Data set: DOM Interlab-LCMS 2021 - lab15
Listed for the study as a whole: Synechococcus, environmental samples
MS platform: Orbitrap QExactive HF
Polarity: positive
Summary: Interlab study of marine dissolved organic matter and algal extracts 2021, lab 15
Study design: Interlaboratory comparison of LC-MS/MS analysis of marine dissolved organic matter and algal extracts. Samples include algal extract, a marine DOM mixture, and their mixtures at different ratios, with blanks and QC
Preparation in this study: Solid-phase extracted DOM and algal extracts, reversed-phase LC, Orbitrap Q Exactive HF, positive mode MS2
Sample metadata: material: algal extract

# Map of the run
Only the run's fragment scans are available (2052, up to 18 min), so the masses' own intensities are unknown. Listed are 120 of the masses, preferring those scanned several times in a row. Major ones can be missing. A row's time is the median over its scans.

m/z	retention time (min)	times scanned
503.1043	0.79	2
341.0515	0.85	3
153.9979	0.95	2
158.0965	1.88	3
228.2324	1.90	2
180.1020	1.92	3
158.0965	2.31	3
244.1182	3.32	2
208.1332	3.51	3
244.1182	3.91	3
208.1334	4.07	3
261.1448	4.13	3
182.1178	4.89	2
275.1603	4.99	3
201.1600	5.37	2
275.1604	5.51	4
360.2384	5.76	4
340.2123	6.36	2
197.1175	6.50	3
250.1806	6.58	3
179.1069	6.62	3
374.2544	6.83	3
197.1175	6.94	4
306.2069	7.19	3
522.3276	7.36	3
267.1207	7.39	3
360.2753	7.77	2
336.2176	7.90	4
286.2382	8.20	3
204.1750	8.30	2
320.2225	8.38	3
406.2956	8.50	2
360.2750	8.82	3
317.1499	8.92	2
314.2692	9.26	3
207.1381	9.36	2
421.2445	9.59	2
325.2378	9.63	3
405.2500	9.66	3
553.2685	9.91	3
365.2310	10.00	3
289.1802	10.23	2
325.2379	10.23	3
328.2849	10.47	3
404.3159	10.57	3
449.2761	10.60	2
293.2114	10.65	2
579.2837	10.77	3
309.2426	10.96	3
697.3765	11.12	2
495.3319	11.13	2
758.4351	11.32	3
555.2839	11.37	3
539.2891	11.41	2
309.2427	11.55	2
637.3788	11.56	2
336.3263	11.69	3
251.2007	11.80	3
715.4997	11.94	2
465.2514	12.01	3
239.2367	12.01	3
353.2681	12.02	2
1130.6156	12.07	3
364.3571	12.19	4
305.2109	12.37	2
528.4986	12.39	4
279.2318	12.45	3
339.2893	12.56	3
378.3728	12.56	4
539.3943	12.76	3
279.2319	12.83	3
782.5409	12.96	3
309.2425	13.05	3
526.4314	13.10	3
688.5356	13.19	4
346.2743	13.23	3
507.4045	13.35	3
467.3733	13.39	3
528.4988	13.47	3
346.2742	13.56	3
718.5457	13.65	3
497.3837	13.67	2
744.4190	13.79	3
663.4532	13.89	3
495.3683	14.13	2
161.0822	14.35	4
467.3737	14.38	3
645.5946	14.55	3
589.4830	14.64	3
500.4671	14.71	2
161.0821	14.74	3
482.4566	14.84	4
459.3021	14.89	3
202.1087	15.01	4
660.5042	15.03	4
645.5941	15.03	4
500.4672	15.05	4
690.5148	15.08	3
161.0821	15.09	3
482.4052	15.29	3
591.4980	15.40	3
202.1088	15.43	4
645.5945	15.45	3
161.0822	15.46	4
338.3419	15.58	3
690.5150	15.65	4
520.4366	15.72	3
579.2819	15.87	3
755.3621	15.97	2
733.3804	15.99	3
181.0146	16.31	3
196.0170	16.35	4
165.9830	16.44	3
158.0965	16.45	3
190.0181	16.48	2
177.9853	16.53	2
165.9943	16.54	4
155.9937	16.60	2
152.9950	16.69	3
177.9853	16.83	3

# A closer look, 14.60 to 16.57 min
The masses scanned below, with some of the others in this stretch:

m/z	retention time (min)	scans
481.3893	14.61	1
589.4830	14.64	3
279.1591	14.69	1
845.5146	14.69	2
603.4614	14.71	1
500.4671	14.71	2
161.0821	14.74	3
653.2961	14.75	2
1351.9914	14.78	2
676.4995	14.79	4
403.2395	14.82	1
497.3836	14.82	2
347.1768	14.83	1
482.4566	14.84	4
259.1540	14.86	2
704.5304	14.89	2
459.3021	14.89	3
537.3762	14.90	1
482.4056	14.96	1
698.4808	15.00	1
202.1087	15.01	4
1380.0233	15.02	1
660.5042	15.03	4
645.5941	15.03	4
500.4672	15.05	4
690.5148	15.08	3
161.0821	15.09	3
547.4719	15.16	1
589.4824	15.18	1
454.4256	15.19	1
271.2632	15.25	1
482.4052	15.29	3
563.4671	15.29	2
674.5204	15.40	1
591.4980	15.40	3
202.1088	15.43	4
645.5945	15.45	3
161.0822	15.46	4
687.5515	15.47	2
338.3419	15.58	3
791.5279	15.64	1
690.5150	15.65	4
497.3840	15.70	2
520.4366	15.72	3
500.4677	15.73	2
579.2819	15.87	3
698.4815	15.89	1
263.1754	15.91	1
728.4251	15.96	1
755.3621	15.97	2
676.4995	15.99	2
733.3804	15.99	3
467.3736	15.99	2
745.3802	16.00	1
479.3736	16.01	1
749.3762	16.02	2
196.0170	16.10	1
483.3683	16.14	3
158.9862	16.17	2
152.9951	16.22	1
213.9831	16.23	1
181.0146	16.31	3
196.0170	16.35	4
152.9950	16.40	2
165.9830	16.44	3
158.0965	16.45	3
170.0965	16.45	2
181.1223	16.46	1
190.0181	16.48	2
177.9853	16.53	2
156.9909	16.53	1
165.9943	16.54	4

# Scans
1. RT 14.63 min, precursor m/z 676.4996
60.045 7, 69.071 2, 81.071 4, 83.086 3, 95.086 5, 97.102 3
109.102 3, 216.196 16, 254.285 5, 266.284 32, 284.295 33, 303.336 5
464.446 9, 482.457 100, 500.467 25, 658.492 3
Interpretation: Likely formula C36H69NO10 ([M+H]+, ion C36H70NO10+). (p = 0.96).
Possible structures for C36H69NO10 [M+H]+ (probability):
- CCCCCCCCCCCCCCCC(O)C(COC1OC(C(=O)O)C(O)C(O)C1O)NC(=O)C(O)CCCCCCCCCC (in silico) 0.19
- none of these 0.81
Peak assignments:
- 60.045 C2H6NO+
- 81.071 C6H9+
- 95.086 C7H11+
- 216.196 C12H26NO2+
- 254.285 C17H36N+
- 266.284 C18H36N+
- 284.295 C18H38NO+
- 464.446 C30H58NO2+
- 482.457 C30H60NO3+
- 500.467 C30H62NO4+

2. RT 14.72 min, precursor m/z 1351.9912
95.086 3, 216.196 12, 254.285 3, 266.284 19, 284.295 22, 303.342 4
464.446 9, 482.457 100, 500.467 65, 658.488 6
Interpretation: Likely formula C36H69NO10 ([2M+H]+, ion C72H139N2O20+). This ion alone may not settle the call. (p = 0.84).
Peak assignments:
- 216.196 C12H26NO2+
- 266.284 C18H36N+
- 284.295 C18H38NO+
- 464.446 C30H58NO2+
- 482.457 C30H60NO3+
- 500.467 C30H62NO4+

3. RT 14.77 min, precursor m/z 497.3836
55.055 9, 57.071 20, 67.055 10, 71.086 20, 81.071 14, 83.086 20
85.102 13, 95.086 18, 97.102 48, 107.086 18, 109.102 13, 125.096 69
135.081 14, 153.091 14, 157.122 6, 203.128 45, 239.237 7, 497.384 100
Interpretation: Best ion formula, uncertain: C29H53O6+.
Peak assignments:
- 55.055 C4H7+
- 57.071 C4H9+
- 67.055 C5H7+
- 71.086 C5H11+
- 81.071 C6H9+
- 83.086 C6H11+
- 85.102 C6H13+
- 95.086 C7H11+
- 97.102 C7H13+
- 107.086 C8H11+
- 109.102 C8H13+
- 125.096 C8H13O+
- 135.081 C9H11O+
- 153.091 C9H13O2+
- 157.122 C9H17O2+
- 203.128 C10H19O4+
- 239.237 C16H31O+
- 497.384 precursor

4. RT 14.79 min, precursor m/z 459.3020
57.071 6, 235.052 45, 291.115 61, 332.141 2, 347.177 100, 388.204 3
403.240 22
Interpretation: Likely formula C28H43O3P ([M+H]+, ion C28H44O3P+). (p = 0.89). Class: Benzene and substituted derivatives.
Possible structures for C28H43O3P [M+H]+ (probability):
- bis(2,4-ditert-butylphenyl) hydrogen phosphite, CC(C)(C)c1ccc(OP(O)Oc2ccc(C(C)(C)C)cc2C(C)(C)C)c(C(C)(C)C)c1 0.49
- bis(3,5-ditert-butylphenyl) hydrogen phosphite, CC(C)(C)c1cc(OP(O)Oc2cc(C(C)(C)C)cc(C(C)(C)C)c2)cc(C(C)(C)C)c1 0.03
- bis(3,4-ditert-butylphenyl) hydrogen phosphite, CC(C)(C)c1ccc(OP(O)Oc2ccc(C(C)(C)C)c(C(C)(C)C)c2)cc1C(C)(C)C 0.03
- none of these 0.45
Peak assignments:
- 57.071 C4H9+
- 235.052 C12H12O3P+
- 291.115 C16H20O3P+
- 347.177 C20H28O3P+
- 403.240 C24H36O3P+

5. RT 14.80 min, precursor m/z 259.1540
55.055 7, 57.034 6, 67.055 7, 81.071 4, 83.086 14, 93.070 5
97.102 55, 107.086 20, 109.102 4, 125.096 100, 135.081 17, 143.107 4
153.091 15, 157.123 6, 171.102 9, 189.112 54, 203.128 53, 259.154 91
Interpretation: Likely formula C13H22O5 ([M+H]+, ion C13H23O5+). (p = 0.87). Class: Fatty Acyls.
Possible structures for C13H22O5 [M+H]+ (probability):
- COC(=O)CCCCCCCC(=O)OCC1CO1 (in silico) 0.05
- 9-[(3-methyloxiran-2-yl)methoxy]-9-oxononanoic acid, CC1OC1COC(=O)CCCCCCCC(=O)O 0.04
- 10-(oxiran-2-ylmethoxy)-10-oxodecanoic acid, O=C(O)CCCCCCCCC(=O)OCC1CO1 0.03
- none of these 0.88
Peak assignments:
- 55.055 C4H7+
- 57.034 C3H5O+
- 67.055 C5H7+
- 83.086 C6H11+
- 93.070 C7H9+
- 97.102 C7H13+
- 107.086 C8H11+
- 125.096 C8H13O+
- 135.081 C9H11O+
- 153.091 C9H13O2+
- 157.123 C9H17O2+
- 171.102 C9H15O3+
- 189.112 C9H17O4+
- 203.128 C10H19O4+
- 259.154 precursor

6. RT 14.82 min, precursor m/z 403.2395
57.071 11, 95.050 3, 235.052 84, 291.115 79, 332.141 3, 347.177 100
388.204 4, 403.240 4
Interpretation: Likely formula C24H35O3P ([M+H]+, ion C24H36O3P+). (p = 0.97). Class: Benzene and substituted derivatives.
Possible structures for C24H35O3P [M+H]+ (probability):
- CC(C)(C)c1ccc(OP(O)Oc2ccc(C(C)(C)C)cc2C(C)(C)C)cc1 0.12
- CC(C)(C)c1ccc(OP(O)Oc2ccccc2C(C)(C)C)c(C(C)(C)C)c1 0.09
- CCCCOP(Oc1ccc(C(C)(C)C)cc1)Oc1ccc(C(C)(C)C)cc1 (in silico) 0.04
- none of these 0.75
Peak assignments:
- 57.071 C4H9+
- 235.052 C12H12O3P+
- 291.115 C16H20O3P+
- 347.177 C20H28O3P+
- 403.240 precursor

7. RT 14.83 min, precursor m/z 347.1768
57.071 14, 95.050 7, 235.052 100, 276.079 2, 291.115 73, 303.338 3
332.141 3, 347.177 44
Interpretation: Likely formula C20H27O3P ([M+H]+, ion C20H28O3P+). (p = 0.99). Class: Benzene and substituted derivatives.
Possible structures for C20H27O3P [M+H]+ (probability):
- CC(C)(C)c1ccc(O[PH](=O)Oc2ccc(C(C)(C)C)cc2)cc1 (in silico) 0.11
- bis(4-butan-2-ylphenyl) hydrogen phosphite, CCC(C)c1ccc(OP(O)Oc2ccc(C(C)CC)cc2)cc1 0.06
- bis(3-tert-butylphenyl) hydrogen phosphite, CC(C)(C)c1cccc(OP(O)Oc2cccc(C(C)(C)C)c2)c1 0.04
- CC(C)(C)c1ccccc1O[PH](=O)Oc1ccccc1C(C)(C)C (in silico) 0.03
- (4-tert-butylphenoxy)-(4-tert-butylphenyl)phosphinic acid, CC(C)(C)c1ccc(OP(=O)(O)c2ccc(C(C)(C)C)cc2)cc1 0.03
- none of these 0.73
Peak assignments:
- 57.071 C4H9+
- 235.052 C12H12O3P+
- 291.115 C16H20O3P+
- 347.177 precursor

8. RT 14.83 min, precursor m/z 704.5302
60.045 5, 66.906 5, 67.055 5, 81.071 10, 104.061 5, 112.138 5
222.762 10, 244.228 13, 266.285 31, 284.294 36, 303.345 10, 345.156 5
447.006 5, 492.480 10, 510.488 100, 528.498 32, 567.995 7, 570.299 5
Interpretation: [M+H]+ of C38H73NO10; a weak lead is Alpha-Galactouronosylceramide II, CCCCCCCCCCCCCCCC(O)C(COC1OC(C(=O)O)C(O)C(O)C1O)NC(=O)C(O)CCCCCCCCCCCC or something close to it. (p = 0.67). Class: Sphingolipids.
Peak assignments:
- 60.045 C2H6NO+
- 67.055 C5H7+
- 81.071 C6H9+
- 244.228 C14H30NO2+
- 266.285 C18H36N+
- 345.156 C16H25O8+
- 492.480 C32H62NO2+
- 510.488 C32H64NO3+
- 528.498 C32H66NO4+

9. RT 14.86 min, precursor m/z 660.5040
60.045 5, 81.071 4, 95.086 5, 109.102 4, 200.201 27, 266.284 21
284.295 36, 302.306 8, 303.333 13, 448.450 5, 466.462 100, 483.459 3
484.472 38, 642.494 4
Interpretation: Likely formula C36H69NO9 ([M+H]+, ion C36H70NO9+). (p = 0.98). Class: Sphingolipids.
Possible structures for C36H69NO9 [M+H]+ (probability):
- CCCCCCCCCCCCCCCC(O)C(COC1OC(C(=O)O)C(O)C(O)C1O)NC(=O)CCCCCCCCCCC (in silico) 0.20
- none of these 0.80
Peak assignments:
- 60.045 C2H6NO+
- 81.071 C6H9+
- 95.086 C7H11+
- 109.102 C8H13+
- 200.201 C12H26NO+
- 266.284 C18H36N+
- 284.295 C18H38NO+
- 302.306 C18H40NO2+
- 466.462 C30H60NO2+
- 484.472 C30H62NO3+
- 642.494 C36H68NO8+

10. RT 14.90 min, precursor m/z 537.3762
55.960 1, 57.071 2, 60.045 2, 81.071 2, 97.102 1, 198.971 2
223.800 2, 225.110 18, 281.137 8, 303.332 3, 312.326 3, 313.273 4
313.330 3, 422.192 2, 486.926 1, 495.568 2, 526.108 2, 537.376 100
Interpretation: Best ion formula, uncertain: C29H54NaO7+. (p = 0.63).
Peak assignments:
- 57.071 C4H9+
- 81.071 C6H9+
- 97.102 C7H13+
- 225.110 C10H18NaO4+
- 281.137 C13H22NaO5+
- 537.376 precursor

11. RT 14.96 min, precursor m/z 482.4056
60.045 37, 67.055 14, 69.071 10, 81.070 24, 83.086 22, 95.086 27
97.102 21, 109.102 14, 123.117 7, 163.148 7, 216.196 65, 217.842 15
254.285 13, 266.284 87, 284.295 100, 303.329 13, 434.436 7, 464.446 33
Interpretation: Best ion formula, uncertain: C25H56NO7+. The call may need more than this one scan.

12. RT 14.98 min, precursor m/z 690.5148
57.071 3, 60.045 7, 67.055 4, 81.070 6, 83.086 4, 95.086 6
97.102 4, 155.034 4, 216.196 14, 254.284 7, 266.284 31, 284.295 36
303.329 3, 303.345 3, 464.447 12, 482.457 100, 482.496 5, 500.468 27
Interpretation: Probably HexCer 31:1;O4, C37H71NO10, as [M+H]+. (p = 0.80).
Peak assignments:
- 60.045 C2H6NO+
- 81.070 C6H9+
- 83.086 C6H11+
- 95.086 C7H11+
- 97.102 C7H13+
- 155.034 C7H7O4+
- 216.196 C12H26NO2+
- 266.284 C18H36N+
- 284.295 C18H38NO+
- 464.447 C30H58NO2+
- 482.457 C30H60NO3+
- 482.496 C31H64NO2+
- 500.468 C30H62NO4+

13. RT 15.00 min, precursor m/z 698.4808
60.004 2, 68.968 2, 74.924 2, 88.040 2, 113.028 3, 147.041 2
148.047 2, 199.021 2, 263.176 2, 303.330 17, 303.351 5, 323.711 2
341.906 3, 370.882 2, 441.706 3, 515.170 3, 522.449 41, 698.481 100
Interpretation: Likely formula C36H69NO10 ([M+Na]+, ion C36H69NNaO10+). This ion alone may not settle the call. (p = 0.90).
Peak assignments:
- 88.040 C3H6NO2+
- 147.041 C7H8NaO2+
- 522.449 C30H61NNaO4+
- 698.481 precursor

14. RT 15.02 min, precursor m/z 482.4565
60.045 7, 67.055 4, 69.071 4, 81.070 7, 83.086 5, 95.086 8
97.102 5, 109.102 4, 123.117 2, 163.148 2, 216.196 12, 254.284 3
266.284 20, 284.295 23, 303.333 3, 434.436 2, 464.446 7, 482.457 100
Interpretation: Ion formula C30H60NO3+; adduct and structure open. (p = 1.00). Class: Sphingolipids.
Peak assignments:
- 60.045 C2H6NO+
- 67.055 C5H7+
- 69.071 C5H9+
- 81.070 C6H9+
- 83.086 C6H11+
- 95.086 C7H11+
- 97.102 C7H13+
- 109.102 C8H13+
- 123.117 C9H15+
- 163.148 C12H19+
- 216.196 C12H26NO2+
- 266.284 C18H36N+
- 284.295 C18H38NO+
- 434.436 C29H56NO+
- 464.446 C30H58NO2+
- 482.457 precursor

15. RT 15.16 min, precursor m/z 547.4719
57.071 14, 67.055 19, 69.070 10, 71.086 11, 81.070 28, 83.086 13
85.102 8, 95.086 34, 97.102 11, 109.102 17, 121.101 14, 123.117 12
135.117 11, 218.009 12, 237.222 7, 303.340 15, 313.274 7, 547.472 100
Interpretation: Likely formula C35H64O5 ([M+H-H2O]+, ion C35H63O4+). (p = 0.91). Class: Glycerolipids.
Peak assignments:
- 57.071 C4H9+
- 67.055 C5H7+
- 69.070 C5H9+
- 71.086 C5H11+
- 81.070 C6H9+
- 83.086 C6H11+
- 85.102 C6H13+
- 95.086 C7H11+
- 97.102 C7H13+
- 109.102 C8H13+
- 121.101 C9H13+
- 123.117 C9H15+
- 135.117 C10H15+
- 237.222 C16H29O+
- 313.274 C19H37O3+
- 547.472 precursor

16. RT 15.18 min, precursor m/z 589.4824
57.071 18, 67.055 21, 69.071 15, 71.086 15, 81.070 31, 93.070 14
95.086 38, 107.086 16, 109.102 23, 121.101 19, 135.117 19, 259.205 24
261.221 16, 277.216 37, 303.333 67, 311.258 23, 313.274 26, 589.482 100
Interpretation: Fragments with one fitting formula: 135.117 C10H15+, 121.101 C9H13+, 109.102 C8H13+, 107.086 C8H11+, 95.086 C7H11+, 93.070 C7H9+, 81.070 C6H9+, 71.086 C5H11+, 69.071 C5H9+, 67.055 C5H7+, 57.071 C4H9+.

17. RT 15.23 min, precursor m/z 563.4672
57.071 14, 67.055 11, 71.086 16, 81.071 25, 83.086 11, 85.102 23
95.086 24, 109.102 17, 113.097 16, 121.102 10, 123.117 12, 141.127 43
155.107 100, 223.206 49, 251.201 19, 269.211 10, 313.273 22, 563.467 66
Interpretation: Best ion formula, uncertain: C35H63O5+.
Peak assignments:
- 57.071 C4H9+
- 67.055 C5H7+
- 71.086 C5H11+
- 81.071 C6H9+
- 83.086 C6H11+
- 85.102 C6H13+
- 95.086 C7H11+
- 109.102 C8H13+
- 113.097 C7H13O+
- 121.102 C9H13+
- 123.117 C9H15+
- 141.127 C9H17O+
- 155.107 C9H15O2+
- 223.206 C15H27O+
- 251.201 C16H27O2+
- 563.467 precursor

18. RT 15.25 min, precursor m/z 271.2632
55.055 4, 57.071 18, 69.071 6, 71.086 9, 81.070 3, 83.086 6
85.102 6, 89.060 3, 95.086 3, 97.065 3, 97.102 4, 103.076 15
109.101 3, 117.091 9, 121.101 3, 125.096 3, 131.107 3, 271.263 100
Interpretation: Likely formula C17H34O2 ([M+H]+, ion C17H35O2+). (p = 0.98). Class: Fatty Acyls.
Possible structures for C17H34O2 [M+H]+ (probability):
- Methyl hexadecanoate, CCCCCCCCCCCCCCCC(=O)OC 0.38
- none of these 0.62
Peak assignments:
- 55.055 C4H7+
- 57.071 C4H9+
- 69.071 C5H9+
- 71.086 C5H11+
- 81.070 C6H9+
- 83.086 C6H11+
- 85.102 C6H13+
- 95.086 C7H11+
- 97.065 C6H9O+
- 97.102 C7H13+
- 103.076 C5H11O2+
- 109.101 C8H13+
- 117.091 C6H13O2+
- 121.101 C9H13+
- 125.096 C8H13O+
- 131.107 C7H15O2+
- 271.263 precursor

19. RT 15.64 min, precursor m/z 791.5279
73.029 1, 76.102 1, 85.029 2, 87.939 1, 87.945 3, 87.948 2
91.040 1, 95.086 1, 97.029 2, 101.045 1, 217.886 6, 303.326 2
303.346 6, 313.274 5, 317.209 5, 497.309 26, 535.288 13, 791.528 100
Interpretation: Best ion formula, uncertain: C43H76NaO11+. (p = 0.68).
Peak assignments:
- 73.029 C3H5O2+
- 85.029 C4H5O2+
- 91.040 C3H7O3+
- 95.086 C7H11+
- 97.029 C5H5O2+
- 313.274 C19H37O3+
- 317.209 C18H30NaO3+
- 497.309 C25H46NaO8+
- 535.288 C27H44NaO9+
- 791.528 precursor

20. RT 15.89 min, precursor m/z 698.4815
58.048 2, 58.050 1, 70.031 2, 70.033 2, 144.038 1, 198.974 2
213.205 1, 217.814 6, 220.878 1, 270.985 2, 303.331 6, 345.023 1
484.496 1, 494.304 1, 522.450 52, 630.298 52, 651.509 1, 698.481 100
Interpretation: Ion formula C36H69NNaO10+; adduct and structure open. This ion alone may not settle the call.

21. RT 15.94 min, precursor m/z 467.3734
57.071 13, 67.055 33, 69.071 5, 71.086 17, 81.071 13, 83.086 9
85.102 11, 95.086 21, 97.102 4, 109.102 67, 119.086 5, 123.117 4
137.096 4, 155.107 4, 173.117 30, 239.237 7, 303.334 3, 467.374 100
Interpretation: Best ion formula, uncertain: C28H51O5+. (p = 0.81).
Peak assignments:
- 57.071 C4H9+
- 67.055 C5H7+
- 69.071 C5H9+
- 71.086 C5H11+
- 81.071 C6H9+
- 83.086 C6H11+
- 85.102 C6H13+
- 95.086 C7H11+
- 97.102 C7H13+
- 109.102 C8H13+
- 119.086 C9H11+
- 123.117 C9H15+
- 137.096 C9H13O+
- 155.107 C9H15O2+
- 173.117 C9H17O3+
- 467.374 precursor

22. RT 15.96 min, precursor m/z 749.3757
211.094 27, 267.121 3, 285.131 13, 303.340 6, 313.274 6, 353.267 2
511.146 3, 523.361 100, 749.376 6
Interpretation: Best ion formula, uncertain: C34H62NaO14S+. This ion alone may not settle the call. (p = 0.62).
Peak assignments:
- 211.094 C9H16NaO4+
- 313.274 C19H37O3+
- 749.376 precursor

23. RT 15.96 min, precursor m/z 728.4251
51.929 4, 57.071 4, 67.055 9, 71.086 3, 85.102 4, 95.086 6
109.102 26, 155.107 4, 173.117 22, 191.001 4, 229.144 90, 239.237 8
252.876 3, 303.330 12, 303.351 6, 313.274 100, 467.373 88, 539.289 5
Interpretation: Tentatively the lipid SQDG 25:1;O (C34H62O13S, [M+NH4]+). (p = 0.82).
Peak assignments:
- 57.071 C4H9+
- 67.055 C5H7+
- 95.086 C7H11+
- 109.102 C8H13+
- 155.107 C9H15O2+
- 173.117 C9H17O3+
- 229.144 C12H21O4+
- 239.237 C16H31O+
- 313.274 C19H37O3+
- 539.289 C25H47O10S+

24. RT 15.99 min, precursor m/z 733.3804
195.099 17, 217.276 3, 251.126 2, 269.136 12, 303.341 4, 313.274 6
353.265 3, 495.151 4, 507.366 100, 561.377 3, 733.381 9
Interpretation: Comes out with scan 23, and the two masses fit one molecule, C34H62O13S, as [M+NH4]+ there and [M+Na]+ here. Tentatively the lipid SQDG 25:1;O (C34H62O13S, [M+Na]+). This ion alone may not settle the call. (p = 0.76).
Peak assignments:
- 195.099 C9H16NaO3+
- 313.274 C19H37O3+
- 495.151 C18H32NaO12S+
- 733.381 precursor

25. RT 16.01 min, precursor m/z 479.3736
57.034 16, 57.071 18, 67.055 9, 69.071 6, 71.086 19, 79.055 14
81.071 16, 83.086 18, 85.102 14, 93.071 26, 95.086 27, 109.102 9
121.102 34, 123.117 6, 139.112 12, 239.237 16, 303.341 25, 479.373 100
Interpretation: Best ion formula, uncertain: C29H51O5+. This scan alone may not settle the call. (p = 0.75).
Peak assignments:
- 57.034 C3H5O+
- 57.071 C4H9+
- 67.055 C5H7+
- 69.071 C5H9+
- 71.086 C5H11+
- 79.055 C6H7+
- 81.071 C6H9+
- 83.086 C6H11+
- 85.102 C6H13+
- 93.071 C7H9+
- 95.086 C7H11+
- 109.102 C8H13+
- 121.102 C9H13+
- 123.117 C9H15+
- 139.112 C9H15O+
- 239.237 C16H31O+
- 479.373 precursor

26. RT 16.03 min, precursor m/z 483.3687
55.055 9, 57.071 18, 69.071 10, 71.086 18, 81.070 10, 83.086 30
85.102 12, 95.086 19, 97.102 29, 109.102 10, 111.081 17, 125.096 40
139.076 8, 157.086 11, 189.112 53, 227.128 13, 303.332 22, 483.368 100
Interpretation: Best ion formula, uncertain: C28H51O6+.
Peak assignments:
- 55.055 C4H7+
- 57.071 C4H9+
- 69.071 C5H9+
- 71.086 C5H11+
- 81.070 C6H9+
- 83.086 C6H11+
- 85.102 C6H13+
- 95.086 C7H11+
- 97.102 C7H13+
- 109.102 C8H13+
- 111.081 C7H11O+
- 125.096 C8H13O+
- 139.076 C8H11O2+
- 157.086 C8H13O3+
- 189.112 C9H17O4+
- 227.128 C12H19O4+
- 483.368 precursor

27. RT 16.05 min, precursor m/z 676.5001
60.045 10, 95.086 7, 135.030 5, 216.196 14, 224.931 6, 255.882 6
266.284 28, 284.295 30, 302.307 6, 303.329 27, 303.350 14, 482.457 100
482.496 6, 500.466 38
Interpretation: Likely formula C36H69NO10 ([M+H]+, ion C36H70NO10+). (p = 0.92).
Possible structures for C36H69NO10 [M+H]+ (probability):
- CCCCCCCCCCCCCCCC(O)C(COC1OC(C(=O)O)C(O)C(O)C1O)NC(=O)C(O)CCCCCCCCCC (in silico) 0.19
- none of these 0.81
Peak assignments:
- 60.045 C2H6NO+
- 95.086 C7H11+
- 135.030 C4H7O5+
- 216.196 C12H26NO2+
- 266.284 C18H36N+
- 284.295 C18H38NO+
- 302.307 C18H40NO2+
- 482.457 C30H60NO3+
- 482.496 C31H64NO2+

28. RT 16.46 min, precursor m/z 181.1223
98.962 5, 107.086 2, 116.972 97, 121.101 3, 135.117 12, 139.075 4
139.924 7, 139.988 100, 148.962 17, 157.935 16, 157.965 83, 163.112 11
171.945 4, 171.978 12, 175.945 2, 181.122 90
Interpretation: Best ion formula, uncertain: C11H17O2+. The call may need more than this one scan. Much of the strong signal is not assigned to this ion.

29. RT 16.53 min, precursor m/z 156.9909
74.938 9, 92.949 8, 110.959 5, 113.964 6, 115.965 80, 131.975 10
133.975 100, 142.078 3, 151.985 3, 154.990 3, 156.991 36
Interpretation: Reads as inorganic or metal-containing ion. (p = 0.80)

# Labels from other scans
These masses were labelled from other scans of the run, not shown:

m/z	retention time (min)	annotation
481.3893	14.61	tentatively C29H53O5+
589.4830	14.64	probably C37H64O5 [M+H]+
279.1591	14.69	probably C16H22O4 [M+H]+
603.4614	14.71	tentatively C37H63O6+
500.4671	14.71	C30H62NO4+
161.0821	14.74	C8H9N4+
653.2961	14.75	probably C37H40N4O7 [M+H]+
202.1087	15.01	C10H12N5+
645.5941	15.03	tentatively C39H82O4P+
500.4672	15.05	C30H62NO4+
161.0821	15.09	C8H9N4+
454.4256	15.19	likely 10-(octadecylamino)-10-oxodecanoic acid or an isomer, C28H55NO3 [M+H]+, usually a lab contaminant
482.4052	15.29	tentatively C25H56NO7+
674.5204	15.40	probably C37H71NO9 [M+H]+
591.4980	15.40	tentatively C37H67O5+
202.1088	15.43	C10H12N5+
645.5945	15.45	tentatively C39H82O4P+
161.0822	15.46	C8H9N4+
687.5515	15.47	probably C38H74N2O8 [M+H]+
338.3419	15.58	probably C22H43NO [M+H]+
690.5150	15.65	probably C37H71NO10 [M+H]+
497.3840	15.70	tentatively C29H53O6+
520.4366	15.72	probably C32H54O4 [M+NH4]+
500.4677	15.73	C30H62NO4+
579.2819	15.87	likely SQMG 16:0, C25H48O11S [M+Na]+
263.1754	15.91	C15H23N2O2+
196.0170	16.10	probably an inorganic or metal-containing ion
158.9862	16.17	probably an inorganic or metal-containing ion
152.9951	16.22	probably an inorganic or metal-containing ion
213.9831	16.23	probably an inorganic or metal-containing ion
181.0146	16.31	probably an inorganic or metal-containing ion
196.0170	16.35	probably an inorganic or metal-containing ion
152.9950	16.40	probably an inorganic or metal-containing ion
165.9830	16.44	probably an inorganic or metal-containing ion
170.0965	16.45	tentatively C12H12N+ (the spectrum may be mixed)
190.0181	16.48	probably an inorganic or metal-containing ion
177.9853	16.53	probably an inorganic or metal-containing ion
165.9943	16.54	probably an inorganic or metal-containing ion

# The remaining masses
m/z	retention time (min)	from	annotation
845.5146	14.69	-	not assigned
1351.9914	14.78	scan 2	probably C36H69NO10 [2M+H]+
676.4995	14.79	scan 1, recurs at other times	probably C36H69NO10 [M+H]+ (perhaps background, or a peak's tail)
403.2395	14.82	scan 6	probably C24H35O3P [M+H]+
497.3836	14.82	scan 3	tentatively C29H53O6+
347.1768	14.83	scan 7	probably C20H27O3P [M+H]+
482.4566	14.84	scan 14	C30H60NO3+
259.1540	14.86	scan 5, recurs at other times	probably C13H22O5 [M+H]+ (perhaps background, or a peak's tail)
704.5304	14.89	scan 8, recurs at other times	tentatively Alpha-Galactouronosylceramide II or an isomer, C38H73NO10 [M+H]+ (perhaps background, or a peak's tail)
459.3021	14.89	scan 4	probably C28H43O3P [M+H]+
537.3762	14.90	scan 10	tentatively C29H54NaO7+
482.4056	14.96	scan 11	tentatively C25H56NO7+
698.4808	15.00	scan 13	probably C36H69NO10 [M+Na]+
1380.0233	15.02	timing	probably [2M+H]+ of the molecule that gives 690.5148 (likely HexCer 31:1;O4)
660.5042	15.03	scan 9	probably C36H69NO9 [M+H]+
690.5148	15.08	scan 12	likely HexCer 31:1;O4, C37H71NO10 [M+H]+
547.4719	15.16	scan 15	probably C35H64O5 [M+H-H2O]+
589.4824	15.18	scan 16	not assigned
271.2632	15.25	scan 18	probably C17H34O2 [M+H]+
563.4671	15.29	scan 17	tentatively C35H63O5+
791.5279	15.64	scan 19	tentatively C43H76NaO11+
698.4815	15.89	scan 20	probably C36H69NNaO10+
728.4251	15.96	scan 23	tentatively SQDG 25:1;O, C34H62O13S [M+NH4]+
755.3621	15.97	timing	probably [M+2Na-H]+ of the molecule that gives 728.4251 (tentatively SQDG 25:1;O)
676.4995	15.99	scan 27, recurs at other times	probably C36H69NO10 [M+H]+ (perhaps background, or a peak's tail)
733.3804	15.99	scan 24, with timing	probably [M+Na]+ of the molecule that gives 728.4251 (tentatively SQDG 25:1;O)
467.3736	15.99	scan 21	tentatively C28H51O5+
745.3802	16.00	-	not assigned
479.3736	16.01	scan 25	tentatively C29H51O5+
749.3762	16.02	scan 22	tentatively C34H62NaO14S+
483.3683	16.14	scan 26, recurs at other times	tentatively C28H51O6+ (perhaps background, or a peak's tail)
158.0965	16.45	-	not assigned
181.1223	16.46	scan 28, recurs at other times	tentatively C11H17O2+ (the spectrum may be mixed) (perhaps background, or a peak's tail)
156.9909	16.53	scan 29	probably an inorganic or metal-containing ion

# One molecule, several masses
- At 15.08 min, 2 masses probably come from one molecule, likely HexCer 31:1;O4 (C37H71NO10): 690.5148 [M+H]+ and 1380.0233 [2M+H]+.
- At 15.96 min, 3 masses probably come from one molecule, tentatively SQDG 25:1;O (C34H62O13S): 728.4251 [M+NH4]+, 733.3804 [M+Na]+ and 755.3621 [M+2Na-H]+.